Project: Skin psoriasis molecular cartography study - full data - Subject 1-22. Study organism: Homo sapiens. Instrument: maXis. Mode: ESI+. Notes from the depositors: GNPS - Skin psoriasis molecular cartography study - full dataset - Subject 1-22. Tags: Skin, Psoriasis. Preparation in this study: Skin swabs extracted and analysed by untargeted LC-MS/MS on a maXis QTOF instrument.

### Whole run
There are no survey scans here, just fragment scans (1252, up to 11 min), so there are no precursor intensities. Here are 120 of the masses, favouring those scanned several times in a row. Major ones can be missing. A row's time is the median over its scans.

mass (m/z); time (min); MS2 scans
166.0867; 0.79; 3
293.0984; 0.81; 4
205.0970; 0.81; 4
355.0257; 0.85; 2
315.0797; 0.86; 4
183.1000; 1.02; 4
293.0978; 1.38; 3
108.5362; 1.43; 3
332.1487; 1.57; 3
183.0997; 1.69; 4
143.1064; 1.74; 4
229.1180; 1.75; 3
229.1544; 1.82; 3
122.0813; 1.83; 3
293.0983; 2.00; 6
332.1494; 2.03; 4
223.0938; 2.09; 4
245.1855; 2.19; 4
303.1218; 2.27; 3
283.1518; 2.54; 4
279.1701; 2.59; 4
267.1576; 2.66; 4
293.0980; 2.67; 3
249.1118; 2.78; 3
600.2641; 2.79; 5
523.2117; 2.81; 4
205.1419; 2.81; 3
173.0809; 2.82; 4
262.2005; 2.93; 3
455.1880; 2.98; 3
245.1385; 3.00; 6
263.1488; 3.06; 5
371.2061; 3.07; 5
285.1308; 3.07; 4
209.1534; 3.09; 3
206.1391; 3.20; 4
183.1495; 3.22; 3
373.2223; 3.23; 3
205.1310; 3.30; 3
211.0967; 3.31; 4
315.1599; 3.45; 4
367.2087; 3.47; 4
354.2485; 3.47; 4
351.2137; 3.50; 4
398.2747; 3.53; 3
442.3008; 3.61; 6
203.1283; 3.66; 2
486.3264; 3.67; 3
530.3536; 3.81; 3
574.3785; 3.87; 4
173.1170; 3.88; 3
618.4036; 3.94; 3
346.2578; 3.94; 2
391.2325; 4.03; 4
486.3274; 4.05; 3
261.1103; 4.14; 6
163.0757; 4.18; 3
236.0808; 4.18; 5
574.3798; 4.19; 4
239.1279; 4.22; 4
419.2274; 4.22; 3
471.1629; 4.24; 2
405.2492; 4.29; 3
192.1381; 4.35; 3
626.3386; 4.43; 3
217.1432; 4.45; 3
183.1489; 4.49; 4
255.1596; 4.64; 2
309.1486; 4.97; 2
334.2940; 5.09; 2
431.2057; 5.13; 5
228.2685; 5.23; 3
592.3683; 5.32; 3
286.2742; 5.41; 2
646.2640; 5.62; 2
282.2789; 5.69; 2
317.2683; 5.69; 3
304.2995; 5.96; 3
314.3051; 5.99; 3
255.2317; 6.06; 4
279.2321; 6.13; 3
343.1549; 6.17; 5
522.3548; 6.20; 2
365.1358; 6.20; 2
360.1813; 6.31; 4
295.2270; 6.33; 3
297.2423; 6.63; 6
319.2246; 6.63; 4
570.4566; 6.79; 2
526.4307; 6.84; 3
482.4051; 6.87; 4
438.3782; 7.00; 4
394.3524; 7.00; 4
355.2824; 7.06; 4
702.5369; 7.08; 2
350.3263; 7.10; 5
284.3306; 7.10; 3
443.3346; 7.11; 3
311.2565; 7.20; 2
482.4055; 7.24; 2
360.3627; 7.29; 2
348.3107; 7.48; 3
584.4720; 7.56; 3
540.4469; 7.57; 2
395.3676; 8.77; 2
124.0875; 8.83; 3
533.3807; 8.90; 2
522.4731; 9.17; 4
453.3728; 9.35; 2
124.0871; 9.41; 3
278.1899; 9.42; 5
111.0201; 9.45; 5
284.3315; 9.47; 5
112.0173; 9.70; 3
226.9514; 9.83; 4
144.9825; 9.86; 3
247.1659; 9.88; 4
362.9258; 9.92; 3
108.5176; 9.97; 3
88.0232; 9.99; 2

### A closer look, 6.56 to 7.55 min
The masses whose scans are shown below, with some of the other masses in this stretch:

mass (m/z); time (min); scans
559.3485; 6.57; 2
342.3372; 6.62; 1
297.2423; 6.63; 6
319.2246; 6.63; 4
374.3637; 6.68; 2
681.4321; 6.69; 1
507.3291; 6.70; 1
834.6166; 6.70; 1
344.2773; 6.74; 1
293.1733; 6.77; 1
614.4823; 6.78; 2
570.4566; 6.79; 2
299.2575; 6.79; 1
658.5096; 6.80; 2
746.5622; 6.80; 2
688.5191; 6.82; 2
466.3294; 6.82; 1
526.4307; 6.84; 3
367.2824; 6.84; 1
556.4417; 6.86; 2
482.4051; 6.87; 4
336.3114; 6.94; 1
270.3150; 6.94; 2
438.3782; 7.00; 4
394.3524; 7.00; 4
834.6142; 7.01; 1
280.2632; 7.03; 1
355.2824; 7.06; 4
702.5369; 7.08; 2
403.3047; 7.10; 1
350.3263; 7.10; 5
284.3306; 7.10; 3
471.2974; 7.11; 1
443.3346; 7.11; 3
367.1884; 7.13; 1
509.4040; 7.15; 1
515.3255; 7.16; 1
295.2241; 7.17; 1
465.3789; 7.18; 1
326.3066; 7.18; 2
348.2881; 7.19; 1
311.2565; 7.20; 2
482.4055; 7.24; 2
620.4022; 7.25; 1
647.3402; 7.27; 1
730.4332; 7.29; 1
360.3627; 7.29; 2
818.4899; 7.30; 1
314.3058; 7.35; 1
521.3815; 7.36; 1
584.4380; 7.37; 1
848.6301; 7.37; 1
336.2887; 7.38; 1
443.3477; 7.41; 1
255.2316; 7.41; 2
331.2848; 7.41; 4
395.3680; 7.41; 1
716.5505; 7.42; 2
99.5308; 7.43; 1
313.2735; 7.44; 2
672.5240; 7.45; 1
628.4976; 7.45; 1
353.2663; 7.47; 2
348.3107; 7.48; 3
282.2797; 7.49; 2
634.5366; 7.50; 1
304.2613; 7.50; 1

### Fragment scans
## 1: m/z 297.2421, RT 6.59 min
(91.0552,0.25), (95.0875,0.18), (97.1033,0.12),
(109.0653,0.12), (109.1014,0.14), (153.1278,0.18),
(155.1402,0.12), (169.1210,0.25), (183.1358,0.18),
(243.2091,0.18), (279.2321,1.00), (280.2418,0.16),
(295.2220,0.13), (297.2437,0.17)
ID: Ion formula C18H33O3+; adduct and structure open. Estimated probability 0.99.
Peak assignments: 91.0552 C7H7+; 109.0653 C7H9O+; 109.1014 C8H13+; 153.1278 C10H17O+; 169.1210 C10H17O2+; 243.2091 C18H27+; 279.2321 C18H31O2+; 297.2437 C18H33O3+ (precursor)

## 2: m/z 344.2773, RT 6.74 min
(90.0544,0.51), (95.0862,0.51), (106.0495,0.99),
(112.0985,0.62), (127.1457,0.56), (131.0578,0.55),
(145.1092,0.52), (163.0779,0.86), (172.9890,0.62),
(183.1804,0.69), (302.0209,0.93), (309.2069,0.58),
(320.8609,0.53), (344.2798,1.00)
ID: Tentative composition C19H38NO4+. A better scan would help confirm this. Some main peaks are unassigned, so the spectrum may be mixed.

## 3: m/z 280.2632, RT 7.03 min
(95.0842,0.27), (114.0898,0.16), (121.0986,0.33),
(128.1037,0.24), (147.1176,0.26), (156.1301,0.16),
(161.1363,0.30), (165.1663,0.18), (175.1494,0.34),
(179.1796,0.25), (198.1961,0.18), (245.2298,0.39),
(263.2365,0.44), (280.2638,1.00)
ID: Tentatively the lipid FA 18:2 amide (C18H33NO, [M+H]+).

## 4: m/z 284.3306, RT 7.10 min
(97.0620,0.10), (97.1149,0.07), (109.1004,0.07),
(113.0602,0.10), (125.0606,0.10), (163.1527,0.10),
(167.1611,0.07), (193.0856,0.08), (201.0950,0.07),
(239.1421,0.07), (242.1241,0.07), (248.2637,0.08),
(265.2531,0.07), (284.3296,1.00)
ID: Not annotated.

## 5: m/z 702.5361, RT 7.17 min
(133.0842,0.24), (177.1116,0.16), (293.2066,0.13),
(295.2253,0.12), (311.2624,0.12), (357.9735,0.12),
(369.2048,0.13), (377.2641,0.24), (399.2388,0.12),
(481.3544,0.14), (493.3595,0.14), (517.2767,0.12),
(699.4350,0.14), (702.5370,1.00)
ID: Tentative composition C35H76NO12+. A better scan would help confirm this.

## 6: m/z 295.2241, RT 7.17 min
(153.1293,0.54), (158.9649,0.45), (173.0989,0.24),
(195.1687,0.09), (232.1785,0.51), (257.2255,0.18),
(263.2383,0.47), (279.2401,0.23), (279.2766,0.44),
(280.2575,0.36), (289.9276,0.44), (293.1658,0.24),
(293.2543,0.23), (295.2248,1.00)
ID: Ion formula C16H32NaO3+; adduct and structure open. Another ion of the same compound would help confirm this. Some main peaks are unassigned, so the spectrum may be mixed.

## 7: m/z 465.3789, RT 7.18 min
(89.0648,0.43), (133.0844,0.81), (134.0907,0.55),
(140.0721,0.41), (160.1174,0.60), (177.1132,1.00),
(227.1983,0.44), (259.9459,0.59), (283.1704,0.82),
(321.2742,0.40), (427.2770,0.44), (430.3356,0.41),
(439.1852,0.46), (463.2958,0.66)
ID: Tentative composition C25H53O7+. Some main peaks are unassigned, so the spectrum may be mixed.

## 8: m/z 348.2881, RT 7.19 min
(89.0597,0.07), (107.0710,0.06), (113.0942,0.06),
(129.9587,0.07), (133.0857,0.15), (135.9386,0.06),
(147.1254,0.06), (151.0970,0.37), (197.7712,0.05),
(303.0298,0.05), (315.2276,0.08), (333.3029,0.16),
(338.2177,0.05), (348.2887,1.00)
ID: Tentative composition C20H39NNaO2+. Another ion of the same compound would help confirm this.

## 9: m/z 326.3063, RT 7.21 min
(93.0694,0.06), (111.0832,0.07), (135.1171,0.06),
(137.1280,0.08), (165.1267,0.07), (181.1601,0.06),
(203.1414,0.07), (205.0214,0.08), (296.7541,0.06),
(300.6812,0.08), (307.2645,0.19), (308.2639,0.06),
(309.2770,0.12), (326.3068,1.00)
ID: Tentative composition C20H40NO2+.

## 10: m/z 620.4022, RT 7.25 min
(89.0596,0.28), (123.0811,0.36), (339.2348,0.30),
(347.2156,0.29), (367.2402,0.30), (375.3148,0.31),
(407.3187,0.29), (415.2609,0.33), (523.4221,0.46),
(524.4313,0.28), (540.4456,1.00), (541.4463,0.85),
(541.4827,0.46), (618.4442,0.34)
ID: Precursor loses SO3 to 540.4456. Small ions: 123.0811 C8H11O+, 89.0596 C4H9O2+. Commonly read as 89.0596 (polyethylene glycol unit), though other structures fit.

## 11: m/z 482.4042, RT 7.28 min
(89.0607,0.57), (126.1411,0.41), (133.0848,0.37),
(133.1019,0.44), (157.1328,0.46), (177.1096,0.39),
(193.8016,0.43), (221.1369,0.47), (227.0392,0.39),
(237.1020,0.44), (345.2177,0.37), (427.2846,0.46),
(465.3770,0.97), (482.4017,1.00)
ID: Tentative composition C25H56NO7+. A better scan would help confirm this. Some main peaks are unassigned, so the spectrum may be mixed.

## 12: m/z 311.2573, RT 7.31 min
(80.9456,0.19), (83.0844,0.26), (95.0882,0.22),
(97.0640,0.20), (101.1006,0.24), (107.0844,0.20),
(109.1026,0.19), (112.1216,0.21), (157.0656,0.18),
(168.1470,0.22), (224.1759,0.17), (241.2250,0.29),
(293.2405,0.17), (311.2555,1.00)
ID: Ion C19H35O3+, likely [M+H]+ of C19H34O3; structure open.

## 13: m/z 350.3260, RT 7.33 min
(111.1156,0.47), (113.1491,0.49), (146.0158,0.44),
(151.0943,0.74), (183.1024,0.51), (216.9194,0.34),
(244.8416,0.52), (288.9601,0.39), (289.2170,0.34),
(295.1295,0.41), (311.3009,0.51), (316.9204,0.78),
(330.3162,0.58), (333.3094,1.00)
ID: Tentative composition C19H44NO4+. A better scan would help confirm this. Some main peaks are unassigned, so the spectrum may be mixed.

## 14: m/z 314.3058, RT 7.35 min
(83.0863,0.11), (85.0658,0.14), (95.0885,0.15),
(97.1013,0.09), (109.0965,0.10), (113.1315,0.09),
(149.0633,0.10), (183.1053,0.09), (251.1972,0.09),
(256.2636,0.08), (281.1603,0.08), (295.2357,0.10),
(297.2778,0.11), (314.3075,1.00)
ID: Ion formula C19H40NO2+; adduct and structure open.

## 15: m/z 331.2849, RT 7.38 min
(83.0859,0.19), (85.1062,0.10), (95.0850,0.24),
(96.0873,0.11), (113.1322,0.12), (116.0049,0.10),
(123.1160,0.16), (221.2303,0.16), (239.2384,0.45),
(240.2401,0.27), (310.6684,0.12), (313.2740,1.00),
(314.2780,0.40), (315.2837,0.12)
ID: Ion formula C19H39O4+; adduct and structure open. Estimated probability 0.99.
Peak assignments: 83.0859 C6H11+; 95.0850 C7H11+; 113.1322 C8H17+; 123.1160 C9H15+; 239.2384 C16H31O+; 313.2740 C19H37O3+

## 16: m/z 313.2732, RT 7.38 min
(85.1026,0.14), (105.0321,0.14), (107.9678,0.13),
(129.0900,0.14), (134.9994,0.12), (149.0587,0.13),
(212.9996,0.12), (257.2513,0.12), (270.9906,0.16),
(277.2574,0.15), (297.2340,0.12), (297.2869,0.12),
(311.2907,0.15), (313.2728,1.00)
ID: Tentative composition C19H37O3+. Another ion of the same compound would help confirm this.

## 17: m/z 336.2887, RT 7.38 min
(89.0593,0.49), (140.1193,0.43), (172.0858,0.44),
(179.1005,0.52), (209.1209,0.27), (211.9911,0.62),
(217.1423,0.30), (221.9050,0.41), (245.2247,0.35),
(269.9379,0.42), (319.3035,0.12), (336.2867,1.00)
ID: Tentative composition C19H39NNaO2+. Another ion of the same compound would help confirm this.

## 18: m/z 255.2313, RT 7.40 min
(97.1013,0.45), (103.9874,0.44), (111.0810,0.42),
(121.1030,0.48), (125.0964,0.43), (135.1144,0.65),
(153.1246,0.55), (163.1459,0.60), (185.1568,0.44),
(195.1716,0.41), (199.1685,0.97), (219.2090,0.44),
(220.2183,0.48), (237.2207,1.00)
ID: Ion formula C16H31O2+; adduct and structure open. Some main peaks are unassigned, so the spectrum may be mixed.

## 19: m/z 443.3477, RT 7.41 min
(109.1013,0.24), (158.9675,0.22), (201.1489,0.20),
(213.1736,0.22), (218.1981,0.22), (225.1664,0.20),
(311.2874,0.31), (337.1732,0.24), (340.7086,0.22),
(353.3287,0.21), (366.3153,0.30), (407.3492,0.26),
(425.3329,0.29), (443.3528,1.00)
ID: Tentative composition C29H47O3+. A better scan would help confirm this. Some main peaks are unassigned, so the spectrum may be mixed.

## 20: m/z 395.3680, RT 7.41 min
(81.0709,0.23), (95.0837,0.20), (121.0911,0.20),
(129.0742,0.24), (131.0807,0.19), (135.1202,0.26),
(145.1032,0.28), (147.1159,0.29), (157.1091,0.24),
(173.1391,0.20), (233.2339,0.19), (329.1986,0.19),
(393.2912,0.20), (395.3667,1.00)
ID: Tentative composition C29H47+. A better scan would help confirm this. Some main peaks are unassigned, so the spectrum may be mixed.

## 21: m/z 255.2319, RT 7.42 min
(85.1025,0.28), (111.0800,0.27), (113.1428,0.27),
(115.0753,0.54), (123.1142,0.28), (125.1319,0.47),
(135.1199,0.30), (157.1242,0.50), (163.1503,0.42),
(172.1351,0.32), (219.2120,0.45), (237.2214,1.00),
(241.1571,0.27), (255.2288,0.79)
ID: Precursor loses H2O to 237.2214, 2 H2O to 219.2120. Small ions: 125.1319 C9H17+.

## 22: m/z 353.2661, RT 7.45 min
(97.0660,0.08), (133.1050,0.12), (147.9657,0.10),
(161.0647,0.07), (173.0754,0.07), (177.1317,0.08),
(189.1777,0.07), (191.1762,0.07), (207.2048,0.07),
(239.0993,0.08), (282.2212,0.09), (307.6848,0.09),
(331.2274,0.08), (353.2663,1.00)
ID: Tentative composition C19H38NaO4+. Another ion of the same compound would help confirm this.

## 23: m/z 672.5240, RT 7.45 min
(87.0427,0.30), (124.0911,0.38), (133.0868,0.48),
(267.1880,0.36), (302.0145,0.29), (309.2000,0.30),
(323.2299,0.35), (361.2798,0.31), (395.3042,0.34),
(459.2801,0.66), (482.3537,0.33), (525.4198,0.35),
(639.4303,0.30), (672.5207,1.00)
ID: Tentative composition C34H74NO11+. A better scan would help confirm this.

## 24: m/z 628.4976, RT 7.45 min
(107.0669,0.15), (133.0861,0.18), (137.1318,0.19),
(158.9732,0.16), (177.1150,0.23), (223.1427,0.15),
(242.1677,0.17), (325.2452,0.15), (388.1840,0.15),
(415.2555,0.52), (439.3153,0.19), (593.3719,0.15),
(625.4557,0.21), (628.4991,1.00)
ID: Tentative composition C32H70NO10+.

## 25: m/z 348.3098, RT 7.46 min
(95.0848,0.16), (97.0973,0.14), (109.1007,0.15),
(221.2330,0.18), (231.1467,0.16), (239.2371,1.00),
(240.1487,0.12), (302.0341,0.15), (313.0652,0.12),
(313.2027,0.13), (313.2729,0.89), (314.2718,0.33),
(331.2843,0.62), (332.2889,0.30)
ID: Ion formula C19H42NO4+; adduct and structure open. Estimated probability 0.98.
Peak assignments: 95.0848 C7H11+; 109.1007 C8H13+; 239.2371 C16H31O+; 313.2729 C19H37O3+; 331.2843 C19H39O4+

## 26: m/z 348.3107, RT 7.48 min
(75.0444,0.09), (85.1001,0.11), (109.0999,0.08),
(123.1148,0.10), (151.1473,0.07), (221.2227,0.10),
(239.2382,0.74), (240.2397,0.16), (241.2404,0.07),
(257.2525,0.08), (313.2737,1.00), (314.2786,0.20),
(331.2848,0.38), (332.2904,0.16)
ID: C19H38O4, [M+NH4]+: MG 16:0 or an isomer (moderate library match). The spectrum gives chain length, not branching or attachment site. Belongs to monoacylglycerol.
Peak assignments: 75.0444 C3H7O2+; 85.1001 C6H13+; 109.0999 C8H13+; 239.2382 C16H31O+; 313.2737 C19H37O3+; 331.2848 C19H39O4+

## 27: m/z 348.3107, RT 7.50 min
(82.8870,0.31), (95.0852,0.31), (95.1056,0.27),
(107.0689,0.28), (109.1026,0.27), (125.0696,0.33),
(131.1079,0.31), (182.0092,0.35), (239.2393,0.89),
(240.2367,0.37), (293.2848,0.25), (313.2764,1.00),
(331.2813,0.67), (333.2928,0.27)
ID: Ion formula C19H42NO4+; adduct and structure open. A better scan would help confirm this.

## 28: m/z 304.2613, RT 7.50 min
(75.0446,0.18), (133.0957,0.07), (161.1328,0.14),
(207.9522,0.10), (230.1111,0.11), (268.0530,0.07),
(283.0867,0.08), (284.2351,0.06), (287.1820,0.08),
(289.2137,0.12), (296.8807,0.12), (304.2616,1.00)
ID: Tentative composition C18H35NNaO+. Another ion of the same compound would help confirm this.

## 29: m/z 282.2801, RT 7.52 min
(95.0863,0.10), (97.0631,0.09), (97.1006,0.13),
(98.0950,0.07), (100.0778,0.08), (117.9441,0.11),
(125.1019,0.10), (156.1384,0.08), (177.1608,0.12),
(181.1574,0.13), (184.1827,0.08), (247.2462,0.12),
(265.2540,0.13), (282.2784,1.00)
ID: Tentative composition C18H36NO+.

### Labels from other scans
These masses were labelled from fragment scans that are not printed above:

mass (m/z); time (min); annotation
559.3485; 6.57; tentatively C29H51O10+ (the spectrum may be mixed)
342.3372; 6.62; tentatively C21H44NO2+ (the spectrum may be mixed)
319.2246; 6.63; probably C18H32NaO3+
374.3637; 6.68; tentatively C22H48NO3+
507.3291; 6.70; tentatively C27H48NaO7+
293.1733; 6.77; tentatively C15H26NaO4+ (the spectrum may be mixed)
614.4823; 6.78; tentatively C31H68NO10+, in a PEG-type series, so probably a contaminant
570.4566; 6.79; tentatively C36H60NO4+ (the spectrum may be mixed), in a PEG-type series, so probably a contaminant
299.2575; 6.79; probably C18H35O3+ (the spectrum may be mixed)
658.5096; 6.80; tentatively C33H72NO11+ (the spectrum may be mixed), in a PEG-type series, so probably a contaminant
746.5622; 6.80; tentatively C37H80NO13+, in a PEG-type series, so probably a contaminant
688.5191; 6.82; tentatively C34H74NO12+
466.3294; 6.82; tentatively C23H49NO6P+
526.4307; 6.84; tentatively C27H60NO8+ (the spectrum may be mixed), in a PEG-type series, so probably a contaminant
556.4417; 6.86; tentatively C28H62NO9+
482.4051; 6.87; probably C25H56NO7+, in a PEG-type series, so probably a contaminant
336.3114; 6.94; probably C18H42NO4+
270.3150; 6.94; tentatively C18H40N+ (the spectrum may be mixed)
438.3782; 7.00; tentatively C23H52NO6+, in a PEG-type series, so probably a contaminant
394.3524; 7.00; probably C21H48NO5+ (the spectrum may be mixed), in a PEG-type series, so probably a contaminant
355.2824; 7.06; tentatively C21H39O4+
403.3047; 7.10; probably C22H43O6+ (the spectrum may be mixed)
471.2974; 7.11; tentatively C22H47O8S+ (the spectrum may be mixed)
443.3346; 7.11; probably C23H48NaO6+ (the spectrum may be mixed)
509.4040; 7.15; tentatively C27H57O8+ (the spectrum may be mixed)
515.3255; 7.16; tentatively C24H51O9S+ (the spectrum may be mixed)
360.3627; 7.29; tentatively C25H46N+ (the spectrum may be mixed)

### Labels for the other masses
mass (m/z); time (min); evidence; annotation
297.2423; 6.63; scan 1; C18H33O3+
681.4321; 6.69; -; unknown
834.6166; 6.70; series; probably a PEG-type polymer or detergent, one of a series with steps of C2H4O
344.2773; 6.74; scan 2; tentatively C19H38NO4+ (the spectrum may be mixed)
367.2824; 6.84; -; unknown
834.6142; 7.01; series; probably a PEG-type polymer or detergent, one of a series with steps of C2H4O
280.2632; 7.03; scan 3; tentatively FA 18:2 amide, C18H33NO [M+H]+
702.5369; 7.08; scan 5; tentatively C35H76NO12+, in a PEG-type series, so probably a contaminant
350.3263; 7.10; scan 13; tentatively C19H44NO4+ (the spectrum may be mixed), in a PEG-type series, so probably a contaminant
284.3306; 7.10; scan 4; unknown
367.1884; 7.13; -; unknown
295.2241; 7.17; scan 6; probably C16H32NaO3+ (the spectrum may be mixed)
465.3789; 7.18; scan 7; tentatively C25H53O7+ (the spectrum may be mixed)
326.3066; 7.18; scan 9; tentatively C20H40NO2+
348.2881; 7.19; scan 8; tentatively C20H39NNaO2+
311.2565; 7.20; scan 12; probably C19H34O3 [M+H]+
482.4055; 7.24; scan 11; tentatively C25H56NO7+ (the spectrum may be mixed), in a PEG-type series, so probably a contaminant
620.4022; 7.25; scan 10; unknown
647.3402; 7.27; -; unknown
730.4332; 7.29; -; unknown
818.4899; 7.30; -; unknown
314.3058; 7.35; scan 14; probably C19H40NO2+
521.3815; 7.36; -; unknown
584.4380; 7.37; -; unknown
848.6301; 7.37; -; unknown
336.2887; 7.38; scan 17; tentatively C19H39NNaO2+
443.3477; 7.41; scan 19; tentatively C29H47O3+ (the spectrum may be mixed)
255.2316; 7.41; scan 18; probably C16H31O2+ (the spectrum may be mixed)
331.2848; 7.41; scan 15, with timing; probably [M+H]+ of the molecule that gives 348.3107 (tentatively MG 16:0 or an isomer)
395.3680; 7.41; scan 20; tentatively C29H47+ (the spectrum may be mixed)
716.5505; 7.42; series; probably a PEG-type polymer or detergent, one of a series with steps of C2H4O
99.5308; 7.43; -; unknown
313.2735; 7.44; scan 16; tentatively C19H37O3+
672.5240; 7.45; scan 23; tentatively C34H74NO11+, in a PEG-type series, so probably a contaminant
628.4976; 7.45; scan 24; tentatively C32H70NO10+, in a PEG-type series, so probably a contaminant
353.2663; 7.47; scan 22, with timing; probably [M+Na]+ of the molecule that gives 348.3107 (tentatively MG 16:0 or an isomer)
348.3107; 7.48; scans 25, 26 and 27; tentatively MG 16:0 or an isomer, C19H38O4 [M+NH4]+
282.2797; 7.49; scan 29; tentatively C18H36NO+
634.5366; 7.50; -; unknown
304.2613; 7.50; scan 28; tentatively C18H35NNaO+

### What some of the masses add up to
- At 7.48 min, 3 masses probably come from one molecule, tentatively MG 16:0 or an isomer (C19H38O4): 348.3107 [M+NH4]+, 331.2848 [M+H]+ and 353.2663 [M+Na]+.